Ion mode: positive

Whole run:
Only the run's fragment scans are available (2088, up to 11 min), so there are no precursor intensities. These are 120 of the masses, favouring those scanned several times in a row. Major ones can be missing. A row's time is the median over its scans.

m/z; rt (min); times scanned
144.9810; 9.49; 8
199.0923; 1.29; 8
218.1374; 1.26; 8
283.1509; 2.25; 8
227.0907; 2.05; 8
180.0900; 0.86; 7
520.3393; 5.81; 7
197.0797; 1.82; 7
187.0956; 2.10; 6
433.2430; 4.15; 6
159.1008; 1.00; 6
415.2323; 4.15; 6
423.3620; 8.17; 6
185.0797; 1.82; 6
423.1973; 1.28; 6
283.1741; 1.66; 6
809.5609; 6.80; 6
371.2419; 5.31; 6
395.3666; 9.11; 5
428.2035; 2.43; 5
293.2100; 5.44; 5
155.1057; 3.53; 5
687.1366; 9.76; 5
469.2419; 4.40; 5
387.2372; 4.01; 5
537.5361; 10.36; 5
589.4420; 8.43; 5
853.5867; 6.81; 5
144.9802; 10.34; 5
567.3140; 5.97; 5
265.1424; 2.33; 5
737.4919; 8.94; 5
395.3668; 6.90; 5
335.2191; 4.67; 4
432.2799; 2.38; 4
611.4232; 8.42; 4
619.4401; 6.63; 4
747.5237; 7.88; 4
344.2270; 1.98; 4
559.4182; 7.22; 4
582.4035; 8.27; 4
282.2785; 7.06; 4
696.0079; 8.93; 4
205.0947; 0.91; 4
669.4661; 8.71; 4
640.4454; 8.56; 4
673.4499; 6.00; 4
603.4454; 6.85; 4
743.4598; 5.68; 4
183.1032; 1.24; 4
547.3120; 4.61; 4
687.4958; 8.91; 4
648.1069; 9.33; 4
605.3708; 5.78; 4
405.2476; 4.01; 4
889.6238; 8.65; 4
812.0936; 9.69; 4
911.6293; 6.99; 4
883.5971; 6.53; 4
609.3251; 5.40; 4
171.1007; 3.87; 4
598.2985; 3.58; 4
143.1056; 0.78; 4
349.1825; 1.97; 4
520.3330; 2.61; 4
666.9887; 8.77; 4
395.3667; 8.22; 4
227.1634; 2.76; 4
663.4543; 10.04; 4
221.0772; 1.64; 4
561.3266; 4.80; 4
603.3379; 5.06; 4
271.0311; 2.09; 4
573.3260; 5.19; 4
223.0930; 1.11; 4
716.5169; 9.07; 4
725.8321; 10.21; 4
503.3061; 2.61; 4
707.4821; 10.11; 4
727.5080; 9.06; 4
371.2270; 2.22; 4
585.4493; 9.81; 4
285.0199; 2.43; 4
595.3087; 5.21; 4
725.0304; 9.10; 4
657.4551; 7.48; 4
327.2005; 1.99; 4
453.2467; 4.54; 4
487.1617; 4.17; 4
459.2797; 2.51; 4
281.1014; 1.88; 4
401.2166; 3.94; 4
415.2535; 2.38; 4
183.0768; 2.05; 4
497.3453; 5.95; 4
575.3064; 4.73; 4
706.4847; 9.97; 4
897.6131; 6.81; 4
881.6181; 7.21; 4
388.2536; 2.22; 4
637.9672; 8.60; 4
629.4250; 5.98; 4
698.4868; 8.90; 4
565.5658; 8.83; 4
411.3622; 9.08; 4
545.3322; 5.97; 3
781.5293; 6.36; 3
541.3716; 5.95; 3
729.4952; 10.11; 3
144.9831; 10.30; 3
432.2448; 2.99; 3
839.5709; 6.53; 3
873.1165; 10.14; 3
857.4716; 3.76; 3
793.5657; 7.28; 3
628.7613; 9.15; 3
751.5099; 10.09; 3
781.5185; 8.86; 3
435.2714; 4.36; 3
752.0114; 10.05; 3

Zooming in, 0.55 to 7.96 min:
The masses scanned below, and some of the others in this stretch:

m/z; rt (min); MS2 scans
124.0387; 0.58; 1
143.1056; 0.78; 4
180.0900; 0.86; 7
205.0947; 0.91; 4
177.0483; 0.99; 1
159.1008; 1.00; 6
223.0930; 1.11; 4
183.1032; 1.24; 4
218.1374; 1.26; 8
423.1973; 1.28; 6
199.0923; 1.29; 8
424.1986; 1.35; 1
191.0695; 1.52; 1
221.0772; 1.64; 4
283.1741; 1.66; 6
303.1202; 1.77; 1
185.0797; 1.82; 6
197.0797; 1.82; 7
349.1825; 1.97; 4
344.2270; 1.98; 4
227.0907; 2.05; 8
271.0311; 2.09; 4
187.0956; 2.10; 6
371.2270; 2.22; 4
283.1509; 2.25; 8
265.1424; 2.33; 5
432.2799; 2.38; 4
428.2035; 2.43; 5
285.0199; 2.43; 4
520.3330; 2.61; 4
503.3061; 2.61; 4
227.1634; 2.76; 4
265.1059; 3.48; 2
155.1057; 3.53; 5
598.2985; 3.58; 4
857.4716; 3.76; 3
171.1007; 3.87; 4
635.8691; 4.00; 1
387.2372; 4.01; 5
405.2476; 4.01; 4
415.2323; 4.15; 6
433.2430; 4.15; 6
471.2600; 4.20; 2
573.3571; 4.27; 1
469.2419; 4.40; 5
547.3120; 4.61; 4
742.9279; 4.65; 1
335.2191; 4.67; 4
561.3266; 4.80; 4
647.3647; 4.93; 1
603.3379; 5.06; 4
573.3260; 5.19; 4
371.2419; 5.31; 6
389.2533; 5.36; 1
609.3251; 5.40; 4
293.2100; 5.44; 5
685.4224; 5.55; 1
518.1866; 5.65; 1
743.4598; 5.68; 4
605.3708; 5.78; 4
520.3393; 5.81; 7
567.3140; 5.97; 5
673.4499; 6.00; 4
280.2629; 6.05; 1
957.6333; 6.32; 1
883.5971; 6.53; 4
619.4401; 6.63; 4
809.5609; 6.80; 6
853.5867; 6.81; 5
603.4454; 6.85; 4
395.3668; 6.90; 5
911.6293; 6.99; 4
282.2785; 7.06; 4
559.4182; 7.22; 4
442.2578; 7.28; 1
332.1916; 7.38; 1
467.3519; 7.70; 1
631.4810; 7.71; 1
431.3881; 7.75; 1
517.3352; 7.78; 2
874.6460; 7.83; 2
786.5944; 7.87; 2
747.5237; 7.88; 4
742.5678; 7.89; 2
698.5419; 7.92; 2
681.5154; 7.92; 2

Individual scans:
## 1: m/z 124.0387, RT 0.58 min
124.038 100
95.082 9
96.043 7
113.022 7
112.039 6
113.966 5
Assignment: Best ion formula, uncertain: C6H6NO2+. This scan alone may not settle the call.

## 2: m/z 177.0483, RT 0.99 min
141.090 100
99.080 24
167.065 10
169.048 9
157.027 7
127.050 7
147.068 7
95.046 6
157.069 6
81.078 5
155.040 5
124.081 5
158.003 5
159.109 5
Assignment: Not annotated.

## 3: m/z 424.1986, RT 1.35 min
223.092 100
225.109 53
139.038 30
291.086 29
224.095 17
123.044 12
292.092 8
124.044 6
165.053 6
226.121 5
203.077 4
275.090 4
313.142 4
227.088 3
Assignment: Low-mass fragments fit 139.038 C7H7O3+, 123.044 C7H7O2+.

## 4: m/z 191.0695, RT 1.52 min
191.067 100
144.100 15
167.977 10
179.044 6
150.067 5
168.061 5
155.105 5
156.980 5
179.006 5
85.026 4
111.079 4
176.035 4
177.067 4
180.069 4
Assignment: No confident match or formula.

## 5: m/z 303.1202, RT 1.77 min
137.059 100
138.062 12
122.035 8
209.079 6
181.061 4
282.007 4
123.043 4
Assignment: No confident match or formula.

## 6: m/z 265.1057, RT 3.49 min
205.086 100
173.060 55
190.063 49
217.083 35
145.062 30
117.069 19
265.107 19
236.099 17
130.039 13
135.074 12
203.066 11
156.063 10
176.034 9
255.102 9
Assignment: Ion formula C14H17O5+; adduct and structure open. This scan alone may not settle the call.

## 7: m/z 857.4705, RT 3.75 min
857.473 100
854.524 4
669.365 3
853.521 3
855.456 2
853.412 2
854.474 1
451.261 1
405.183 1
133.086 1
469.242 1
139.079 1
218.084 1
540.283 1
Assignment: Low-mass fragments fit 133.086 C6H13O3+. Possible markers: 133.086 (polyethylene glycol unit).

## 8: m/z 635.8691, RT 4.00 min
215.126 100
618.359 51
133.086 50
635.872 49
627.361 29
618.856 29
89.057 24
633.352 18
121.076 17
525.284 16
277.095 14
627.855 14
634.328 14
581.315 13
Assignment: Low-mass fragments fit 133.086 C6H13O3+, 121.076 C7H9N2+. Possible markers: 133.086 (polyethylene glycol unit).

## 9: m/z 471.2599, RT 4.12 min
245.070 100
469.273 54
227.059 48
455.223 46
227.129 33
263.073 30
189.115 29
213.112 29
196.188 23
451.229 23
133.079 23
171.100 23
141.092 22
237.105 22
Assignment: Best ion formula, uncertain: C24H39O9+. This scan alone may not settle the call.

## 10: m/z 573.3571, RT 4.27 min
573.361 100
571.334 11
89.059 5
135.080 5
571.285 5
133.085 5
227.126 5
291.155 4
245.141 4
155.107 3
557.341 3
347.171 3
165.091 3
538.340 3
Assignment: Low-mass fragments fit 165.091 C10H13O2+, 135.080 C9H11O+, 89.059 C4H9O2+. Possible markers: 89.059 (polyethylene glycol unit).

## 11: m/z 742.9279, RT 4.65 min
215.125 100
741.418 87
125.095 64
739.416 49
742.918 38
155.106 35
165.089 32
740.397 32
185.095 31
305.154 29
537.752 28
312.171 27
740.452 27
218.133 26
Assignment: Low-mass fragments fit 155.106 C9H15O2+.

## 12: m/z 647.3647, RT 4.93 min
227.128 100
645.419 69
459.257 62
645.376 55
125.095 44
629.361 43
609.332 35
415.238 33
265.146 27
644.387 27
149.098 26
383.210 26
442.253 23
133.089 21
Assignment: Low-mass fragments fit 125.095 C8H13O+.

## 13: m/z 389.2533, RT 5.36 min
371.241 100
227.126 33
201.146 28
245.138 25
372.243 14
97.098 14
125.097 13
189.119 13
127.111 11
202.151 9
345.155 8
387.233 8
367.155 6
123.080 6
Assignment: Best ion formula, uncertain: C20H37O7+. This ion alone may not settle the call. (p = 0.75).
Fragment ions:
  123.080 = C8H11O+
  127.111 = C8H15O+
  227.126 = C12H19O4+ loss of C8H18O3
  245.138 = C12H21O5+ loss of C8H16O2
  371.241 = C20H35O6+ loss of H2O

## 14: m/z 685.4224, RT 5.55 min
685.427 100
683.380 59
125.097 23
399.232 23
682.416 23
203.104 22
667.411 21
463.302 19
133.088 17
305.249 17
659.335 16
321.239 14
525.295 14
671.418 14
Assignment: Unknown.

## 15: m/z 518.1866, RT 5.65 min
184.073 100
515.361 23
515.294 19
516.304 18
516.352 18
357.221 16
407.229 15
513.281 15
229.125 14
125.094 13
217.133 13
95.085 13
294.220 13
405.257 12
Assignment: Low-mass fragments fit 95.085 C7H11+.

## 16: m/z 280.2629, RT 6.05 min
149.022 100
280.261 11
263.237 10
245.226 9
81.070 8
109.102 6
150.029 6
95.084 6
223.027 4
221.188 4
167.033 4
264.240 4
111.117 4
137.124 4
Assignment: Best ion formula, uncertain: C18H34NO+. Much of the strong signal is not assigned to this ion.

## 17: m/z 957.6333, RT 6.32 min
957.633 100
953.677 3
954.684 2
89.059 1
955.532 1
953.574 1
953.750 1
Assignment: Best ion formula, uncertain: C46H94NaO18+. This ion alone may not settle the call.

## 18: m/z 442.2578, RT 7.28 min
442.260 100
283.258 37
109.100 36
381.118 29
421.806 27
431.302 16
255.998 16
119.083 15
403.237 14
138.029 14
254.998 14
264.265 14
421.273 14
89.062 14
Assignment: Low-mass fragments fit 109.100 C8H13+.

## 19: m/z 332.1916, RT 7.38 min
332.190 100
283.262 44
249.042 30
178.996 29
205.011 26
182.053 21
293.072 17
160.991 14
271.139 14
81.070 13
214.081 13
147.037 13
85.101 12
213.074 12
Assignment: Low-mass fragments fit 85.101 C6H13+.

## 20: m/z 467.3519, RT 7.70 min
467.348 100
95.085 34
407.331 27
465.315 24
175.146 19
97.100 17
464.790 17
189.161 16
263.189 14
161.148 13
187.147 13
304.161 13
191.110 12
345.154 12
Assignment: Best ion formula, uncertain: C31H47O3+.

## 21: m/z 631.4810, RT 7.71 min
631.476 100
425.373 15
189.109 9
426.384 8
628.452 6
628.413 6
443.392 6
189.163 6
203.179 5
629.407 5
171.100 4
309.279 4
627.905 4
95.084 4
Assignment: Low-mass fragments fit 95.084 C7H11+.

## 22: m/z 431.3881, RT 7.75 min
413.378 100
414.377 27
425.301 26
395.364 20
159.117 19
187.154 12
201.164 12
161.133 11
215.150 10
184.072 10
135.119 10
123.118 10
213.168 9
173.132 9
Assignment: Ion formula C29H51O2+; adduct and structure open.

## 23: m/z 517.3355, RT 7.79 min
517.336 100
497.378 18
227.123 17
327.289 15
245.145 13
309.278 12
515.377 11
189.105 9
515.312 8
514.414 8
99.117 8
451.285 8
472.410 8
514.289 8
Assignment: Best ion formula, uncertain: C27H49O9+. This scan alone may not settle the call.

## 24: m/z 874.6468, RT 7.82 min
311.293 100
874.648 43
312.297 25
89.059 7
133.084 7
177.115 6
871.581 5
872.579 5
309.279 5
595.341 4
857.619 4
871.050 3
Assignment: Best ion formula, uncertain: C44H92NO15+. (p = 0.61).
Chance of each structure for C44H88O15 [M+NH4]+:
  CCCCCCCCCCCCCCCCCC(=O)OCCOCCOCCOCCOCCOCCOCCOCCOCCOCCOCCOCCOCCO (in silico): 19%
  other: 81%
Fragment ions:
  89.059 = C4H9O2+
  133.084 = C6H13O3+
  311.293 = C20H39O2+
  874.648 = C44H92NO15+ (precursor)

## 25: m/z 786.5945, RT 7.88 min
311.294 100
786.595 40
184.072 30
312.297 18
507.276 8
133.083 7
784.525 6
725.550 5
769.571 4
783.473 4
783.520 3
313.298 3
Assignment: Best ion formula, uncertain: C40H84NO13+. This ion alone may not settle the call. (p = 0.83).
Fragment ions:
  311.294 = C20H39O2+
  786.595 = C40H84NO13+ (precursor)

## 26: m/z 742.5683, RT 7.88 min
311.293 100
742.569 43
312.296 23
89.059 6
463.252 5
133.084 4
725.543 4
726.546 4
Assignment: Tentatively CCCCCCCCCCCCCCCCCC(=O)OCCOCCOCCOCCOCCOCCOCCOCCOCCOCCO or a related isomer (C38H76O12, [M+NH4]+). (p = 0.69). Likely class: Fatty Acyls.
Fragment ions:
  89.059 = C4H9O2+
  133.084 = C6H13O3+
  311.293 = C20H39O2+
  742.569 = C38H80NO12+ (precursor)

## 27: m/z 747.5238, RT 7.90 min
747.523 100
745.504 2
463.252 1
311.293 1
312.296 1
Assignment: Comes out with scan 26, and together they fit one molecule, C38H76O12, as [M+NH4]+ there and [M+Na]+ here. That would make the ion C38H76NaO12+.

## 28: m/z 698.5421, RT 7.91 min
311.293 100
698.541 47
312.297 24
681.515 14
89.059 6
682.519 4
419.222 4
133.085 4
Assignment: [M+NH4]+ of C36H72O11; probably CCCCCCCCCCCCCCCCCC(=O)OCCOCCOCCOCCOCCOCCOCCOCCOCCO or a near isomer. (p = 0.70). Likely class: Fatty Acyls.
Fragment ions:
  89.059 = C4H9O2+
  311.293 = C20H39O2+
  698.541 = C36H76NO11+ (precursor)

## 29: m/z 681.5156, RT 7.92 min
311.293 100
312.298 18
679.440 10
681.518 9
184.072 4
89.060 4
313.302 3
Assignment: Elutes with scan 28, and the two masses fit one molecule, C36H72O11, as [M+NH4]+ there and [M+H]+ here. The ion is then C36H73O11+.
Chance of each structure for C36H72O11 [M+H]+:
  CCCCCCCCCCCCCCCCCC(=O)OCCOCCOCCOCCOCCOCCOCCOCCOCCO: 28%
  other: 72%
Fragment ions:
  311.293 = C20H39O2+
  681.518 = C36H73O11+ (precursor)

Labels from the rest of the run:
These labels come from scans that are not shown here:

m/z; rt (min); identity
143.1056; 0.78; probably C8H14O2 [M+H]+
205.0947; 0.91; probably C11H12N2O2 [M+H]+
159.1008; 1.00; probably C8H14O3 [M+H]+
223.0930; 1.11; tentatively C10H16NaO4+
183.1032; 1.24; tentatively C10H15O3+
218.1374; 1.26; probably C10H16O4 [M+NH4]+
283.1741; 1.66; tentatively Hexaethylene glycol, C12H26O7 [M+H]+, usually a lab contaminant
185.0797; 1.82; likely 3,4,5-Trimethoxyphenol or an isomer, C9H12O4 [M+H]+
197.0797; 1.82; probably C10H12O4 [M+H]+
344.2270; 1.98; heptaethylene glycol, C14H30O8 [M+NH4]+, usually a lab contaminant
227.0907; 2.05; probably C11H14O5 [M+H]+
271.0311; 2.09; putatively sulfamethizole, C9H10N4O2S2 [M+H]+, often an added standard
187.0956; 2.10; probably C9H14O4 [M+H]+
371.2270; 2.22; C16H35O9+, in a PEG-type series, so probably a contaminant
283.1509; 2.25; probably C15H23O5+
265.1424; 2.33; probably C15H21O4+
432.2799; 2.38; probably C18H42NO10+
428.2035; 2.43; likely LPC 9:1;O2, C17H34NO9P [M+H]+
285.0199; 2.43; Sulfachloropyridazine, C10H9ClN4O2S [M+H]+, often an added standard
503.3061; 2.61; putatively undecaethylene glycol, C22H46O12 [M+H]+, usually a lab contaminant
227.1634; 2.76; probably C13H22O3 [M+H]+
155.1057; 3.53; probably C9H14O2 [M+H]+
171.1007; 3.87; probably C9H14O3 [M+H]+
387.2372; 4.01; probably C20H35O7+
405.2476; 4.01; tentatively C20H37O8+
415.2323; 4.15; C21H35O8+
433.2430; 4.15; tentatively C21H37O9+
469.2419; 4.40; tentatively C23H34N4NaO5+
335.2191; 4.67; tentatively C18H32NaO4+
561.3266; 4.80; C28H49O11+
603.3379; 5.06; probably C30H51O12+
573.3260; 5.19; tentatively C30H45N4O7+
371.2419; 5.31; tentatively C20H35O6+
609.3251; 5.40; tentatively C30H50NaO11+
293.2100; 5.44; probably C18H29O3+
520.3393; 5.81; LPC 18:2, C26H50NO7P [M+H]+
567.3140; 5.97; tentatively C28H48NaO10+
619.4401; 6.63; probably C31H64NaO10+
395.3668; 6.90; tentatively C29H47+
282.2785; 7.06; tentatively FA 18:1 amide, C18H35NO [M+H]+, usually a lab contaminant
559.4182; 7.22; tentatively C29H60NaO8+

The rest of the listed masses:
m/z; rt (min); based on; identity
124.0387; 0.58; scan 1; tentatively C6H6NO2+
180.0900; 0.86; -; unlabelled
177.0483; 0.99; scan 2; unlabelled
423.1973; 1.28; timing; probably [2M+Na]+ of the molecule that gives 218.1374 (C10H16O4)
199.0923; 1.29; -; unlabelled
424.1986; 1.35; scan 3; unlabelled
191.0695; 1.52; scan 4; unlabelled
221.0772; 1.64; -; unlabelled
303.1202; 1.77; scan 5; unlabelled
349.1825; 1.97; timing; probably [M+Na]+ of the molecule that gives 344.2270 (heptaethylene glycol), usually a lab contaminant
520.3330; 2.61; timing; probably [M+NH4]+ of the molecule that gives 503.3061 (putatively undecaethylene glycol), usually a lab contaminant
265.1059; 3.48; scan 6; probably C14H17O5+
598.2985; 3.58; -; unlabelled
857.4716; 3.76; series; likely a PEG-type polymer or detergent, one of a series 44.026 Da apart in neutral mass
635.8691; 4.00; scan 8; unlabelled
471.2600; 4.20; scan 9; tentatively C24H39O9+
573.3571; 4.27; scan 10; unlabelled
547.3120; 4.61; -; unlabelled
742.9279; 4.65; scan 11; unlabelled
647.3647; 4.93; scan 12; unlabelled
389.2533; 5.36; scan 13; tentatively C20H37O7+
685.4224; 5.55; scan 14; unlabelled
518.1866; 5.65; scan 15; unlabelled
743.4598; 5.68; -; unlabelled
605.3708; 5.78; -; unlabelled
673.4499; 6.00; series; likely a PEG-type polymer or detergent, one of a series 44.026 Da apart in neutral mass
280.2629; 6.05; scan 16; tentatively C18H34NO+ (the spectrum may be mixed)
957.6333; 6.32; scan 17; tentatively C46H94NaO18+, in a PEG-type series, so probably a contaminant
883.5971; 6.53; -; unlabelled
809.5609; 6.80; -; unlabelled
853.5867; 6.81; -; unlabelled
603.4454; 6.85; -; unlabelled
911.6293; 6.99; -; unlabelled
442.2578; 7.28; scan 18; unlabelled
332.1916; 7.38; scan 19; unlabelled
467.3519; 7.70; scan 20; tentatively C31H47O3+
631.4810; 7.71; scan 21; unlabelled
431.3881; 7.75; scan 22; probably C29H51O2+
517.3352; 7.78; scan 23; tentatively C27H49O9+, in a PEG-type series, so probably a contaminant
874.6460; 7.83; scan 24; tentatively C44H92NO15+
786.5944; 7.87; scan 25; tentatively C40H84NO13+
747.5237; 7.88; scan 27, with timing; probably [M+Na]+ of the molecule that gives 742.5678 (C38H76O12), usually a lab contaminant
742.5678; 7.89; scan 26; tentatively CCCCCCCCCCCCCCCCCC(=O)OCCOCCOCCOCCOCCOCCOCCOCCOCCOCCO or an isomer, C38H76O12 [M+NH4]+, usually a lab contaminant
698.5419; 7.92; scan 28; likely CCCCCCCCCCCCCCCCCC(=O)OCCOCCOCCOCCOCCOCCOCCOCCOCCO or an isomer, C36H72O11 [M+NH4]+, usually a lab contaminant
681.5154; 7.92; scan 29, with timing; probably [M+H]+ of the molecule that gives 698.5419 (C36H72O11), usually a lab contaminant

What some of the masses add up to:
- At 1.26 min, 2 masses probably come from one molecule, C10H16O4: 218.1374 [M+NH4]+ and 423.1973 [2M+Na]+.
- At 1.98 min, 2 masses probably come from one molecule, heptaethylene glycol (C14H30O8), usually a lab contaminant: 344.2270 [M+NH4]+ and 349.1825 [M+Na]+.
- At 2.61 min, 2 masses probably come from one molecule, putatively undecaethylene glycol (C22H46O12), usually a lab contaminant: 503.3061 [M+H]+ and 520.3330 [M+NH4]+.
- At 7.89 min, 2 masses probably come from one molecule, tentatively CCCCCCCCCCCCCCCCCC(=O)OCCOCCOCCOCCOCCOCCOCCOCCOCCOCCO or an isomer (C38H76O12), usually a lab contaminant: 742.5678 [M+NH4]+ and 747.5237 [M+Na]+.
- At 7.92 min, 2 masses probably come from one molecule, likely CCCCCCCCCCCCCCCCCC(=O)OCCOCCOCCOCCOCCOCCOCCOCCOCCO or an isomer (C36H72O11), usually a lab contaminant: 698.5419 [M+NH4]+ and 681.5154 [M+H]+.